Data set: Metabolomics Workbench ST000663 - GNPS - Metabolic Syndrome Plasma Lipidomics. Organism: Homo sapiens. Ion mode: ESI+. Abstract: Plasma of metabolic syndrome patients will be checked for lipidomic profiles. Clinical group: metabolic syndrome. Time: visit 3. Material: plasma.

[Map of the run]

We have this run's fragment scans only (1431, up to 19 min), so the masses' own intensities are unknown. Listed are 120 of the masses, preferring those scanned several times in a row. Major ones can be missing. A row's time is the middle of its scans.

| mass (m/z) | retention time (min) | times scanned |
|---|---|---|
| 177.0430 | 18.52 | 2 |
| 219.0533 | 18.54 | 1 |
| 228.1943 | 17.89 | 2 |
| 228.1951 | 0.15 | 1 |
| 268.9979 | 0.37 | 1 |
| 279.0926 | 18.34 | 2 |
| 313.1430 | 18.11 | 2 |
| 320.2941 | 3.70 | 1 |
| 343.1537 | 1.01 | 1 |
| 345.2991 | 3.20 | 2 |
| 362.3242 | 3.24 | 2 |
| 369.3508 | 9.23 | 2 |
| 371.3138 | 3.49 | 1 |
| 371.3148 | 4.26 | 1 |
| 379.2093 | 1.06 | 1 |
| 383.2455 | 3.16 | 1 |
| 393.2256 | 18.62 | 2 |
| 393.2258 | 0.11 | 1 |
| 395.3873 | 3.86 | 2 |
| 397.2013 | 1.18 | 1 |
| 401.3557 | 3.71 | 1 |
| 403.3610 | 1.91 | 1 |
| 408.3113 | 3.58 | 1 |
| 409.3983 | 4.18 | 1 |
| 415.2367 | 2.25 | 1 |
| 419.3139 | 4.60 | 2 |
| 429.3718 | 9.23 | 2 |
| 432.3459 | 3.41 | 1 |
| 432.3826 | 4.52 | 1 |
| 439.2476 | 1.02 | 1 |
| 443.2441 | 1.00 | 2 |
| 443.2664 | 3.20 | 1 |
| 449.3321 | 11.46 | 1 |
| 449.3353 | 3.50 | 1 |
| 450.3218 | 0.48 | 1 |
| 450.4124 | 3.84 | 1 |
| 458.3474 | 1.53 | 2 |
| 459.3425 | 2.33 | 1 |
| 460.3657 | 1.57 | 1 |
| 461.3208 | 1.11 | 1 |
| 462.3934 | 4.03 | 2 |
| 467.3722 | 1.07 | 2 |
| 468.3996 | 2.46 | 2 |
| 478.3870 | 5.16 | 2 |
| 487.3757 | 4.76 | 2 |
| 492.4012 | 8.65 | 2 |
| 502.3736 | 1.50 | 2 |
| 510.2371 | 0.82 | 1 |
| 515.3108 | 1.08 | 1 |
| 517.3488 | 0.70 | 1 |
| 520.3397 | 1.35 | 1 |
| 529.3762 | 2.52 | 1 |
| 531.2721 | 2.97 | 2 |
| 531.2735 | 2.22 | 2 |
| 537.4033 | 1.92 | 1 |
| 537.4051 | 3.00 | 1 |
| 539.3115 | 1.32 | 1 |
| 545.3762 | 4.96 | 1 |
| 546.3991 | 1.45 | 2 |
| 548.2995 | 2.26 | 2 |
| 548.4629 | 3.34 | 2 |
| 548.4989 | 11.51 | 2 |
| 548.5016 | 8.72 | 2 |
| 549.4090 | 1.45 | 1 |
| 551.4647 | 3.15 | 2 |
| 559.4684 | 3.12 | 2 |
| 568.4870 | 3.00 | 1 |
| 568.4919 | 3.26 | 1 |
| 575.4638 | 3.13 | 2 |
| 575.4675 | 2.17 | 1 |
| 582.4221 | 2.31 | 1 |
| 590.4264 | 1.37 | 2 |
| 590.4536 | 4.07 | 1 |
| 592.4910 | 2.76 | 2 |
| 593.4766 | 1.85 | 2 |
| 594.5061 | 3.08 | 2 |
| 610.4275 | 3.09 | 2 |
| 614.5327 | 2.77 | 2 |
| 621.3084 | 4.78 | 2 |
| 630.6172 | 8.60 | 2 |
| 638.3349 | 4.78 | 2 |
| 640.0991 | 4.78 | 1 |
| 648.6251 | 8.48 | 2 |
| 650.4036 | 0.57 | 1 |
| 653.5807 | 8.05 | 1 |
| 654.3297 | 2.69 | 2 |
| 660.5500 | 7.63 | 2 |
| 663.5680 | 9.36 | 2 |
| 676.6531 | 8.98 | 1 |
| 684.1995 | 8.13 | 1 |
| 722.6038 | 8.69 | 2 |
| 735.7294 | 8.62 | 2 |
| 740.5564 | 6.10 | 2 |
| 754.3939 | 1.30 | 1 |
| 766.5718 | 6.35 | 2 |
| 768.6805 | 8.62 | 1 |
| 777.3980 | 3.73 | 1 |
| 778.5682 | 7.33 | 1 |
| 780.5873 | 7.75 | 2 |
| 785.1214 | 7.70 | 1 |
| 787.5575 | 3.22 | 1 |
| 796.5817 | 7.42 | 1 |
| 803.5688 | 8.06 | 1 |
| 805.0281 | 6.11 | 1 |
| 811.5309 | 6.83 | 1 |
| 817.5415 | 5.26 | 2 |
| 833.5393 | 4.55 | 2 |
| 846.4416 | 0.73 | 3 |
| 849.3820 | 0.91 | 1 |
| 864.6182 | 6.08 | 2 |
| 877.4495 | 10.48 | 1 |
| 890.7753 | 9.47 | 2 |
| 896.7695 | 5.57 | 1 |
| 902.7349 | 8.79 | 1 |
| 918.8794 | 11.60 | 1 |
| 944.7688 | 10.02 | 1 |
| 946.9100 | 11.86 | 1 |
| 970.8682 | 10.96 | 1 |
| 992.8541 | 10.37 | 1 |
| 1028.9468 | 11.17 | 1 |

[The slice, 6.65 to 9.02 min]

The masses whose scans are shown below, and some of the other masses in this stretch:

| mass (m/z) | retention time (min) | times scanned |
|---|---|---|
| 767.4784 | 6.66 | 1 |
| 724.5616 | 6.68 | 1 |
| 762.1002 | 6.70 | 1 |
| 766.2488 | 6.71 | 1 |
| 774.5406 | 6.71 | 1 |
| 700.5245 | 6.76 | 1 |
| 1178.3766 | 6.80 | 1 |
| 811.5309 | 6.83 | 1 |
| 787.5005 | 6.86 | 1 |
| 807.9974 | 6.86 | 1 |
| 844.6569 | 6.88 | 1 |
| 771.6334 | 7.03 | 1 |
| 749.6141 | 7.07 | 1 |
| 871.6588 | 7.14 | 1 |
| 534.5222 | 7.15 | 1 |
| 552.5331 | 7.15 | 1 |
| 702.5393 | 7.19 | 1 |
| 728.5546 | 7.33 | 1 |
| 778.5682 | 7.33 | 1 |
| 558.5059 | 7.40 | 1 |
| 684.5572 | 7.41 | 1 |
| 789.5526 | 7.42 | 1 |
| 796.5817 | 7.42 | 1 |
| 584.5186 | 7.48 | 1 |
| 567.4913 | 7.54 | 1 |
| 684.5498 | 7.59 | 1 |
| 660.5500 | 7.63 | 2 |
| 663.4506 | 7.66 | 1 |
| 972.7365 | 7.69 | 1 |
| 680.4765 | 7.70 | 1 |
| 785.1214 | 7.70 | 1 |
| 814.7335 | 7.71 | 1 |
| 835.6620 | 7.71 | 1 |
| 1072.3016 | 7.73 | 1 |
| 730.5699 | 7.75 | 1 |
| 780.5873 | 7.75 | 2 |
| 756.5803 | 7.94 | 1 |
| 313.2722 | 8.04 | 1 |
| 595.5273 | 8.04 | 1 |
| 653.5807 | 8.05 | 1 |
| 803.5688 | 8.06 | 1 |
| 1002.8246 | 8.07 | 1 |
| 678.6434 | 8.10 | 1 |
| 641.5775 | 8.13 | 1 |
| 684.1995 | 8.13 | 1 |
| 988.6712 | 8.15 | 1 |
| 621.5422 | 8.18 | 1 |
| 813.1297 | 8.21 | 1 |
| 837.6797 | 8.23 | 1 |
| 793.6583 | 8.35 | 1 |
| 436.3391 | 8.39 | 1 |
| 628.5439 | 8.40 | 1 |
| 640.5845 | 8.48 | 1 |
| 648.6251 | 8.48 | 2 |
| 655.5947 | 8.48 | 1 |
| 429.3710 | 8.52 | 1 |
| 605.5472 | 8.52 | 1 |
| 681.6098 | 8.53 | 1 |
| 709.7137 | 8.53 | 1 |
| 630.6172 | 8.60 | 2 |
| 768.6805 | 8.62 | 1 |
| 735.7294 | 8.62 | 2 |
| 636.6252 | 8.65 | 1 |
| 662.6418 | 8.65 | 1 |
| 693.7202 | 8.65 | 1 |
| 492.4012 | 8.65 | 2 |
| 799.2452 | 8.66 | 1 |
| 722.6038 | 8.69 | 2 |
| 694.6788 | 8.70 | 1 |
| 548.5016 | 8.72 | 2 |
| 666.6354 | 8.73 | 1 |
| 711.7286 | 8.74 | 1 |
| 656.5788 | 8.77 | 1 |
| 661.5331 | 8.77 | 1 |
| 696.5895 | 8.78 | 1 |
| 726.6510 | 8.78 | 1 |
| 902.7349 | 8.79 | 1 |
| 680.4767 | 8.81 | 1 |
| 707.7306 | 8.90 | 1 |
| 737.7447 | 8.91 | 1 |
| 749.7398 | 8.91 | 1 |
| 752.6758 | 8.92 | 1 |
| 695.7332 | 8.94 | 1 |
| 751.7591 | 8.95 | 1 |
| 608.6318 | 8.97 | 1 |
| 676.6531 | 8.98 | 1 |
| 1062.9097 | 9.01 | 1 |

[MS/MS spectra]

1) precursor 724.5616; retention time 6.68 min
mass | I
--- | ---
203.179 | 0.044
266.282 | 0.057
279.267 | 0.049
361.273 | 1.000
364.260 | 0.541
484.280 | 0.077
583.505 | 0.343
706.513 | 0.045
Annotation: Tentative formulas, best first: C42H79NO6P+, score 0.51. Under C42H79NO6P+: assigned ions: 583.505 C39H67O3+, 484.280 C25H43NO6P+, 361.273 C23H37O3+, 279.267 C19H35O+, 266.282 C18H36N+, 203.179 C15H23+.

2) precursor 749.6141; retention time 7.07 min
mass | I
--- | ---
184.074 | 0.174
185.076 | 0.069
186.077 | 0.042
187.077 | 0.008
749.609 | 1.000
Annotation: Tentative formulas, best first: C41H86N2O7P+, score 0.19.

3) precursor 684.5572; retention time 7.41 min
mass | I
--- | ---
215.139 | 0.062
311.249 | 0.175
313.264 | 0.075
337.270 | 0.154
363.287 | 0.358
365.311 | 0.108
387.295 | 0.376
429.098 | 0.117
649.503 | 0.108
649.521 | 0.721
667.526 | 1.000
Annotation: Likely inorganic or metal-containing ion.

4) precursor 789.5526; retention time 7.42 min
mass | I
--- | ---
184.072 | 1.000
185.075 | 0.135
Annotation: A weak lead: SM 40:8;O3, C45H77N2O7P, [M+H]+.
Annotated peaks:
184.072: C5H15NO4P+

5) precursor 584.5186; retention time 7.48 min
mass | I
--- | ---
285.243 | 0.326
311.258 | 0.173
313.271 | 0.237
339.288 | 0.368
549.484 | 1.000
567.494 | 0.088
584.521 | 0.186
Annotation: [M+NH4]+ of DG 32:1, C35H66O5 (rule-based lipid annotation).
Annotated peaks:
285.243: C17H33O3+
311.258: C19H35O3+
313.271: C19H37O3+
339.288: C21H39O3+
549.484: C35H65O4+ loss of H2O + NH3
567.494: C35H67O5+ loss of NH3
584.521: C35H70NO5+ (precursor)

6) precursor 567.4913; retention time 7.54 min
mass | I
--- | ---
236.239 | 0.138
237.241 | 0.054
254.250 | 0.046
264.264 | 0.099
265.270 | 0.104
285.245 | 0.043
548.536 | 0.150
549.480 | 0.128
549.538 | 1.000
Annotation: Appears at about the same time as scan 5, and the two masses fit one molecule, C35H66O5, as [M+NH4]+ there and [M+H]+ here. The ion is then C35H67O5+.

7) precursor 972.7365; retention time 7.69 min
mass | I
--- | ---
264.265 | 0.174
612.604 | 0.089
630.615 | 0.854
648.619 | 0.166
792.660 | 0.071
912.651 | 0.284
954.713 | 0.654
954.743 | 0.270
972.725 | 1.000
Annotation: Best ion formula, uncertain: C54H102NO13+. A better scan would help confirm this.

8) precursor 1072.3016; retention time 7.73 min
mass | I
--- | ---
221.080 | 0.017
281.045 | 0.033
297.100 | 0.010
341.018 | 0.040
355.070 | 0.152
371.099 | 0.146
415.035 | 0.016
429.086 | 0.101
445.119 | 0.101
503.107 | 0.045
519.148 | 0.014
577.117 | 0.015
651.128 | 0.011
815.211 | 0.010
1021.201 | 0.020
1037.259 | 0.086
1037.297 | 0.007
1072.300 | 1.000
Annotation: Likely siloxane background ion.

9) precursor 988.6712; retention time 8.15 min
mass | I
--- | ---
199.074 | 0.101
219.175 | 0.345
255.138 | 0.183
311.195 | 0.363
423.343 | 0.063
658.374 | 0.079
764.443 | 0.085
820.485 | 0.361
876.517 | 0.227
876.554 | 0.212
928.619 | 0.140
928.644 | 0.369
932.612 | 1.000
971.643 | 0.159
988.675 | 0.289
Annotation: Losses from the precursor: NH3 to 971.643, C4H8 to 932.612.

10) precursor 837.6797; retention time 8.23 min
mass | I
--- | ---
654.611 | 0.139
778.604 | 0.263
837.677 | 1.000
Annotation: Likely the lipid SM 42:1;O2 (C47H95N2O6P, [M+Na]+).
Annotated peaks:
778.604: C44H86NNaO6P+ loss of C3H9N
837.677: C47H95N2NaO6P+ (precursor)

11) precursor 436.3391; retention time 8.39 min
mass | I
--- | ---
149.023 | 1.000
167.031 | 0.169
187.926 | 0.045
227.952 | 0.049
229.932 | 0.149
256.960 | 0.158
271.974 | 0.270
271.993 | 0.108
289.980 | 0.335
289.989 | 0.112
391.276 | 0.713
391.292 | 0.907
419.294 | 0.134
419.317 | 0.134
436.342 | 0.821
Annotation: Best ion formula, uncertain: C26H46NO4+. The call may need more than this one scan.

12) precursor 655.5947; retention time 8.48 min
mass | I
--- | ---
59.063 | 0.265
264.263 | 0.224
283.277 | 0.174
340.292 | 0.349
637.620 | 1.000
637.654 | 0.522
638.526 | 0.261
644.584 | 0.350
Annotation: Best ion formula, uncertain: C39H79N2O5+. A better scan would help confirm this.

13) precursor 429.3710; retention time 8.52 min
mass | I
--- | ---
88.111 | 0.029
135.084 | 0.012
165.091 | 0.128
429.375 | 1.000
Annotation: Best ion formula, uncertain: C29H49O2+.
Annotated peaks:
165.091: C10H13O2+
429.375: C29H49O2+ (precursor)

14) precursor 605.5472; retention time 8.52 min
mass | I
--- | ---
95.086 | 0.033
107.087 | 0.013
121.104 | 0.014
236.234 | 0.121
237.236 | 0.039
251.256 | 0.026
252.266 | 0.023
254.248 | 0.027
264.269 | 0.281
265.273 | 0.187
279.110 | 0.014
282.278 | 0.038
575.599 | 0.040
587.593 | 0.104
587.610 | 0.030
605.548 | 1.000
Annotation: Best ion formula, uncertain: C39H73O4+. Another ion of the same compound would help confirm this.

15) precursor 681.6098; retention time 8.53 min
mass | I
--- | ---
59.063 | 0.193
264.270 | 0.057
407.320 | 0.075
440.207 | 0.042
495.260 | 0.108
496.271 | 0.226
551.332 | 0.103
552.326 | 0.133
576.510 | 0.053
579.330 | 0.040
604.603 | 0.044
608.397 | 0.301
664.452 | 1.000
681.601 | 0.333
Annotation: The ion is C41H81N2O5+. Another ion of the same compound would help confirm this. Some main peaks are unassigned, so the spectrum may be mixed.

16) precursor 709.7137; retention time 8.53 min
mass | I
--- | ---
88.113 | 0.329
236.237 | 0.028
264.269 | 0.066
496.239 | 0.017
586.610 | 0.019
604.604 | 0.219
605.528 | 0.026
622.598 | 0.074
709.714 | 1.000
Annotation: Small ions: 88.113 C5H14N+. Tentative formulas, best first: C45H93N2O3+, score 0.12.

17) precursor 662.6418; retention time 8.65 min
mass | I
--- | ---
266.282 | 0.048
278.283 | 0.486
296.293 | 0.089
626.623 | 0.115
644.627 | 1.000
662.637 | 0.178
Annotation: The ion is C43H84NO3+.

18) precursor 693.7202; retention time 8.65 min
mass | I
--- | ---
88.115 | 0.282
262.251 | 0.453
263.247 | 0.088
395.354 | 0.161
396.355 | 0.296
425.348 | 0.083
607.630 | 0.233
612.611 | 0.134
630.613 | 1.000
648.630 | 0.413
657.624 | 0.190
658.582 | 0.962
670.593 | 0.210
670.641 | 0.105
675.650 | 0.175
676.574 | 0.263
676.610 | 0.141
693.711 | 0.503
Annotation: Likely inorganic or metal-containing ion. A better scan would help confirm this.

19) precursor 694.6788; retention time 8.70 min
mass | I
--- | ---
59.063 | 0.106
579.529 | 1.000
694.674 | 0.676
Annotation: Likely inorganic or metal-containing ion.

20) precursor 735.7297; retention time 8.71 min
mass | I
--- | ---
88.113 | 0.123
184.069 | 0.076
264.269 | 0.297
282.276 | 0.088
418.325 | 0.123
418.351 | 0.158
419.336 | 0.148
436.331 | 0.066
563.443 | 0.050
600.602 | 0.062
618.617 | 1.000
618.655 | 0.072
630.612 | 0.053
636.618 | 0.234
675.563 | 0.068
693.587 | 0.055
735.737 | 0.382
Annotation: Tentative formulas, best first: C47H95N2O3+, score 0.26.

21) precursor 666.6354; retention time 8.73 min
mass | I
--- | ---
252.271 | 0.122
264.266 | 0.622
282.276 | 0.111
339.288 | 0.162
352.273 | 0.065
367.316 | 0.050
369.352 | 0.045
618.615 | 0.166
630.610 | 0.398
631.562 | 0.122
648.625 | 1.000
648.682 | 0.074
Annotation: Likely the lipid Cer 42:1;O3 (C42H83NO4, [M+H]+). A better scan would help confirm this.
Annotated peaks:
264.266: C18H34N+
339.288: C21H39O3+
618.615: C41H80NO2+ loss of CH4O2
648.625: C42H82NO3+ loss of H2O

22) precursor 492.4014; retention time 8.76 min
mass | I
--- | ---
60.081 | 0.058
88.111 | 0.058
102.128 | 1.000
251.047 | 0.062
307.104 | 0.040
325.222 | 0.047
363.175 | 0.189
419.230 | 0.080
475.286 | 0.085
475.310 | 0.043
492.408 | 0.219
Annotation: Small ions: 102.128 C6H16N+, 60.081 C3H10N+. Tentative formulas, best first: C30H54NO4+, score 0.38.

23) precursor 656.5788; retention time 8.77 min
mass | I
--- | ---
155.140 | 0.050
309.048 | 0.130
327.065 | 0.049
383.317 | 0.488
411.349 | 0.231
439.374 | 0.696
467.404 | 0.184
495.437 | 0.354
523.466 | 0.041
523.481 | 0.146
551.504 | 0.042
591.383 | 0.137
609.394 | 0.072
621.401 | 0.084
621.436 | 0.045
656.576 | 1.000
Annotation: [M+NH4]+ of TG 36:0, C39H74O6 (rule-based lipid annotation). Only the total of carbons and double bonds is known.
Annotated peaks:
383.317: C23H43O4+
439.374: C27H51O4+
495.437: C31H59O4+ loss of C8H19NO2
551.504: C35H67O4+ loss of C4H11NO2
656.576: C39H78NO6+ (precursor)

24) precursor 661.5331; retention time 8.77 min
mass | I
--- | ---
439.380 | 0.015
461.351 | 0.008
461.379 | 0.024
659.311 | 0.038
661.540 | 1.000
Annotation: Appears at about the same time as scan 23, and the two masses fit one molecule, C39H74O6, as [M+NH4]+ there and [M+Na]+ here. So this ion is probably C39H74NaO6+.

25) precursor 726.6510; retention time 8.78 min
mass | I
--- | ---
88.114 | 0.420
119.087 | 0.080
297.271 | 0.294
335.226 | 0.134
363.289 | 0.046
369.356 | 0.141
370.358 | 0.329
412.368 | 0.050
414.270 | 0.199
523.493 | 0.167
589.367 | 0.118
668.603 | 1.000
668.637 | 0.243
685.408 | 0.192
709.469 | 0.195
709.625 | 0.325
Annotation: Best ion formula, uncertain: C44H88NO6+. A better scan would help confirm this.

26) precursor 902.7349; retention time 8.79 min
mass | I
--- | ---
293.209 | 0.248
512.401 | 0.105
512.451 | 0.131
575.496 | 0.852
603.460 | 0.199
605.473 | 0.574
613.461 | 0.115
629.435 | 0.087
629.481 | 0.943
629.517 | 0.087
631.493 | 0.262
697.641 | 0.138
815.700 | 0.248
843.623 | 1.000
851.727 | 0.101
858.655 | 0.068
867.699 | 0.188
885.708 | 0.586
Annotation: The ion is C55H100NO8+.

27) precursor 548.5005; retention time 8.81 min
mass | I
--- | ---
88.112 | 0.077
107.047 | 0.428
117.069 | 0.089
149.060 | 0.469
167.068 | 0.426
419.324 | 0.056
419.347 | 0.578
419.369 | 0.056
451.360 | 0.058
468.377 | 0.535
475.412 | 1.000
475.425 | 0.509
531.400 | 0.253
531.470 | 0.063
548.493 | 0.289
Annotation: The ion is C35H66NO3+. A better scan would help confirm this.

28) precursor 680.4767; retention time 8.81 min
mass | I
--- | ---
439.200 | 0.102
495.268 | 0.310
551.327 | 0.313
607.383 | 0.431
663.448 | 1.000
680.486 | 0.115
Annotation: Likely Tris(2,4-di-tert-butylphenyl)phosphate, CC(C)(C)c1ccc(OP(=O)(Oc2ccc(C(C)(C)C)cc2C(C)(C)C)Oc2ccc(C(C)(C)C)cc2C(C)(C)C)c(C(C)(C)C)c1 or a close isomer (C42H63O4P, [M+NH4]+). Likely class: Organic phosphoric acids and derivatives.
Annotated peaks:
439.200: C26H32O4P+
551.327: C34H48O4P+ loss of C8H19N
663.448: C42H64O4P+ loss of NH3
680.486: C42H67NO4P+ (precursor)
Candidates for C42H63O4P [M+NH4]+, with the chance of each:
Tris(2,4-di-tert-butylphenyl)phosphate, CC(C)(C)c1ccc(OP(=O)(Oc2ccc(C(C)(C)C)cc2C(C)(C)C)Oc2ccc(C(C)(C)C)cc2C(C)(C)C)c(C(C)(C)C)c1: 0.39
tris(3,5-ditert-butylphenyl) phosphate, CC(C)(C)c1cc(OP(=O)(Oc2cc(C(C)(C)C)cc(C(C)(C)C)c2)Oc2cc(C(C)(C)C)cc(C(C)(C)C)c2)cc(C(C)(C)C)c1: 0.04
none of these: 0.57

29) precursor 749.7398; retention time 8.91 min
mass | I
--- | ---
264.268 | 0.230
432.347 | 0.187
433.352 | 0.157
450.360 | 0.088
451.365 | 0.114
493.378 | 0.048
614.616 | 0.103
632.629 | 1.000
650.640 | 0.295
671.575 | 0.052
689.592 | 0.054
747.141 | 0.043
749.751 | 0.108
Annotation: Likely the lipid Cer 48:2;O2 (C48H93NO3, [M+NH4]+). A better scan would help confirm this.
Annotated peaks:
264.268: C18H34N+
632.629: C42H82NO2+ loss of C6H15NO
650.640: C42H84NO3+ loss of C6H13N
749.751: C48H97N2O3+ (precursor)

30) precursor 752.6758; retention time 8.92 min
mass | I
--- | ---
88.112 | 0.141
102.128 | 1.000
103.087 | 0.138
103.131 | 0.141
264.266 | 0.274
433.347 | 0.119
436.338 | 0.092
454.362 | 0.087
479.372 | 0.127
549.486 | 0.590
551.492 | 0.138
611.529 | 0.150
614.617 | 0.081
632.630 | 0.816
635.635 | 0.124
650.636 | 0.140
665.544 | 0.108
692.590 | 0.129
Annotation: Best ion formula, uncertain: C46H90NO6+.
Annotated peaks:
88.112: C5H14N+
102.128: C6H16N+
549.486: C35H65O4+
632.630: C42H82NO2+ loss of C4H8O4
692.590: C43H80O6+•

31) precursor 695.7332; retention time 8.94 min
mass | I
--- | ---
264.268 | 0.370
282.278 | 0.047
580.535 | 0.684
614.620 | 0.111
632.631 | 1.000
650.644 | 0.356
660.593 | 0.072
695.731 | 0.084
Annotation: Likely inorganic or metal-containing ion.

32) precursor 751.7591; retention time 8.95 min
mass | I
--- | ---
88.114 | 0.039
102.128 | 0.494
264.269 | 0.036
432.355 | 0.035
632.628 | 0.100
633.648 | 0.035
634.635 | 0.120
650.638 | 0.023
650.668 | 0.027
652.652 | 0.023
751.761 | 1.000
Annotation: Small ions: 102.128 C6H16N+. Tentative formulas, best first: C48H99N2O3+, score 0.15.

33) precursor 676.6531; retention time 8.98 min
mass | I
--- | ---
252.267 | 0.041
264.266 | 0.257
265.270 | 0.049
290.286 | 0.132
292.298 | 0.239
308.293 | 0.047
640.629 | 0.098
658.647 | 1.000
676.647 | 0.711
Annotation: Losses from the precursor: H2O to 658.647. Tentative formulas, best first: C44H86NO3+, score 0.25.

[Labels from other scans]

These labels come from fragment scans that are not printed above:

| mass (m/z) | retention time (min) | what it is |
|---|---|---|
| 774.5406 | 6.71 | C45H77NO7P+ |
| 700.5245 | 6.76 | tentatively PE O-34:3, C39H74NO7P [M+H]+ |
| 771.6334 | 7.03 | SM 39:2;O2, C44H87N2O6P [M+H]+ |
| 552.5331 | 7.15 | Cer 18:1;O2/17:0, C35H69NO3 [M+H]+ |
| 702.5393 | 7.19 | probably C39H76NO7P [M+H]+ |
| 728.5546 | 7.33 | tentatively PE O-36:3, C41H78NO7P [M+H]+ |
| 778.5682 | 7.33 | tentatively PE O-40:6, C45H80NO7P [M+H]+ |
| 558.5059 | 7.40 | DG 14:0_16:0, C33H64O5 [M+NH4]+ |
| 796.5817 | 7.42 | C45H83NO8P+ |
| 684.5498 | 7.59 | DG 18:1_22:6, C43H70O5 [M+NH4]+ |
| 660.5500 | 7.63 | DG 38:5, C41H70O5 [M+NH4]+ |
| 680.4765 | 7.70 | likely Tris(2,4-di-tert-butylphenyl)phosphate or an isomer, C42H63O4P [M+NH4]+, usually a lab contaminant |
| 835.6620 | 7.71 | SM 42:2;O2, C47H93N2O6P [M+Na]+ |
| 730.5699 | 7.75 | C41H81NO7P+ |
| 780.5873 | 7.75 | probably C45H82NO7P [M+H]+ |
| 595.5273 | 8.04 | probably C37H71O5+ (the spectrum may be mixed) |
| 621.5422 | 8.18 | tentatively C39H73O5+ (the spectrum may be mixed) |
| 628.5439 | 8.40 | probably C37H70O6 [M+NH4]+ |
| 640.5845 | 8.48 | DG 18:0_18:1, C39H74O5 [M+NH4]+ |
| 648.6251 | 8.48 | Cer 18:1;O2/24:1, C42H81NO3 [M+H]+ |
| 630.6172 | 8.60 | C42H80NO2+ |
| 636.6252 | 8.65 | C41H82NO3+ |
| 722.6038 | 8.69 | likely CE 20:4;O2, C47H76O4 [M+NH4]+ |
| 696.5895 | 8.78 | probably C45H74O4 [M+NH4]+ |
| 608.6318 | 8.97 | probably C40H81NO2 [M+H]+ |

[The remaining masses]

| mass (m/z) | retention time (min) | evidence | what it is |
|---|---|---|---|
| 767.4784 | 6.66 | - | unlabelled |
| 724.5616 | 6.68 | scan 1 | unlabelled |
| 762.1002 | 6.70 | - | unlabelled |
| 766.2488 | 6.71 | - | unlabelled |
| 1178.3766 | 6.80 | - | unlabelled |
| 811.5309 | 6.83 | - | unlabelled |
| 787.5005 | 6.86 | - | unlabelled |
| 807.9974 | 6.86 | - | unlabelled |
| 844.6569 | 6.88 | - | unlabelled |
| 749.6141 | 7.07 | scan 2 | unlabelled |
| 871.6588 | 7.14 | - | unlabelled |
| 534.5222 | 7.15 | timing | probably [M+H-H2O]+ of the molecule that gives 552.5331 (Cer 18:1;O2/17:0) |
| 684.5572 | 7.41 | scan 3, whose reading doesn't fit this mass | unlabelled |
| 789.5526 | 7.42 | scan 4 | tentatively SM 40:8;O3, C45H77N2O7P [M+H]+ |
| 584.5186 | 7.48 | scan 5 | DG 32:1, C35H66O5 [M+NH4]+ |
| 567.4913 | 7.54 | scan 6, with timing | probably [M+H]+ of the molecule that gives 584.5186 (DG 32:1) |
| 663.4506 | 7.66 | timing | probably [M+H]+ of the molecule that gives 680.4765 (likely Tris(2,4-di-tert-butylphenyl)phosphate or an isomer), usually a lab contaminant |
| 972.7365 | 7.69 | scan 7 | tentatively C54H102NO13+ |
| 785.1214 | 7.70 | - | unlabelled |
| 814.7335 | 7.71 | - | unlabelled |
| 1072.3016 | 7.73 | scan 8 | probably a siloxane background ion |
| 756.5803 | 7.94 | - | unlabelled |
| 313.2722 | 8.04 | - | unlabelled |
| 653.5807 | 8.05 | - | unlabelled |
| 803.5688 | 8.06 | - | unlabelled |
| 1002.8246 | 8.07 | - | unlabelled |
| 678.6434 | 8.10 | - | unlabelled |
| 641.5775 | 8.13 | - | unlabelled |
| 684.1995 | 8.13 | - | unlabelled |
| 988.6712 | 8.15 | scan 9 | unlabelled |
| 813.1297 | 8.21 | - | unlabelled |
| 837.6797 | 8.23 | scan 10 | likely SM 42:1;O2, C47H95N2O6P [M+Na]+ |
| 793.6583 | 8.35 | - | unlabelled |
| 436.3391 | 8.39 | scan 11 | tentatively C26H46NO4+ |
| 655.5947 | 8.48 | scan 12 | tentatively C39H79N2O5+ |
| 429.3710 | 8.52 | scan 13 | tentatively C29H49O2+ |
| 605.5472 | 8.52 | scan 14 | tentatively C39H73O4+ |
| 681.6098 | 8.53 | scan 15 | probably C41H81N2O5+ (the spectrum may be mixed) |
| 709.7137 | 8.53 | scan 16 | unlabelled |
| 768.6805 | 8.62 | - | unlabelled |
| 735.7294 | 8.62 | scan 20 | unlabelled |
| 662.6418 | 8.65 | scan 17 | probably C43H84NO3+ |
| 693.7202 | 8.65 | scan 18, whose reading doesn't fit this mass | unlabelled |
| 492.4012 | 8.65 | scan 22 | unlabelled |
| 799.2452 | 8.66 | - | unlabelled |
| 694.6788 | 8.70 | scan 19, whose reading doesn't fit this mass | unlabelled |
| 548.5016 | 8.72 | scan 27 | probably C35H66NO3+ |
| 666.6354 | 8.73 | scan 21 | likely Cer 42:1;O3, C42H83NO4 [M+H]+ |
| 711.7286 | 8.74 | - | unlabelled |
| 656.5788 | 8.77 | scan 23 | TG 36:0, C39H74O6 [M+NH4]+ |
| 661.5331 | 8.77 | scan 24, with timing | probably [M+Na]+ of the molecule that gives 656.5788 (TG 36:0) |
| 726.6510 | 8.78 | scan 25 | tentatively C44H88NO6+ |
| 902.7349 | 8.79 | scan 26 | probably C55H100NO8+ |
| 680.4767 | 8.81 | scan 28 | likely Tris(2,4-di-tert-butylphenyl)phosphate or an isomer, C42H63O4P [M+NH4]+, usually a lab contaminant |
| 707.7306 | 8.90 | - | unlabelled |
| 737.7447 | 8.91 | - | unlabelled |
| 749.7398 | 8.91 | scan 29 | likely Cer 48:2;O2, C48H93NO3 [M+NH4]+ |
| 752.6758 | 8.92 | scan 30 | tentatively C46H90NO6+ |
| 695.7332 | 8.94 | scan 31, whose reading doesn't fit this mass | unlabelled |
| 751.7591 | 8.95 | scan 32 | unlabelled |
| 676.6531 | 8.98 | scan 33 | unlabelled |
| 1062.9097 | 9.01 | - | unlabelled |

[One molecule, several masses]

- At 7.15 min, 2 masses probably come from one molecule, Cer 18:1;O2/17:0 (C35H69NO3): 552.5331 [M+H]+ and 534.5222 [M+H-H2O]+.
- At 7.48 min, 2 masses probably come from one molecule, DG 32:1 (C35H66O5): 584.5186 [M+NH4]+ and 567.4913 [M+H]+.
- At 7.70 min, 2 masses probably come from one molecule, likely Tris(2,4-di-tert-butylphenyl)phosphate or an isomer (C42H63O4P), usually a lab contaminant: 680.4765 [M+NH4]+ and 663.4506 [M+H]+.
- At 8.77 min, 2 masses probably come from one molecule, TG 36:0 (C39H74O6): 656.5788 [M+NH4]+ and 661.5331 [M+Na]+.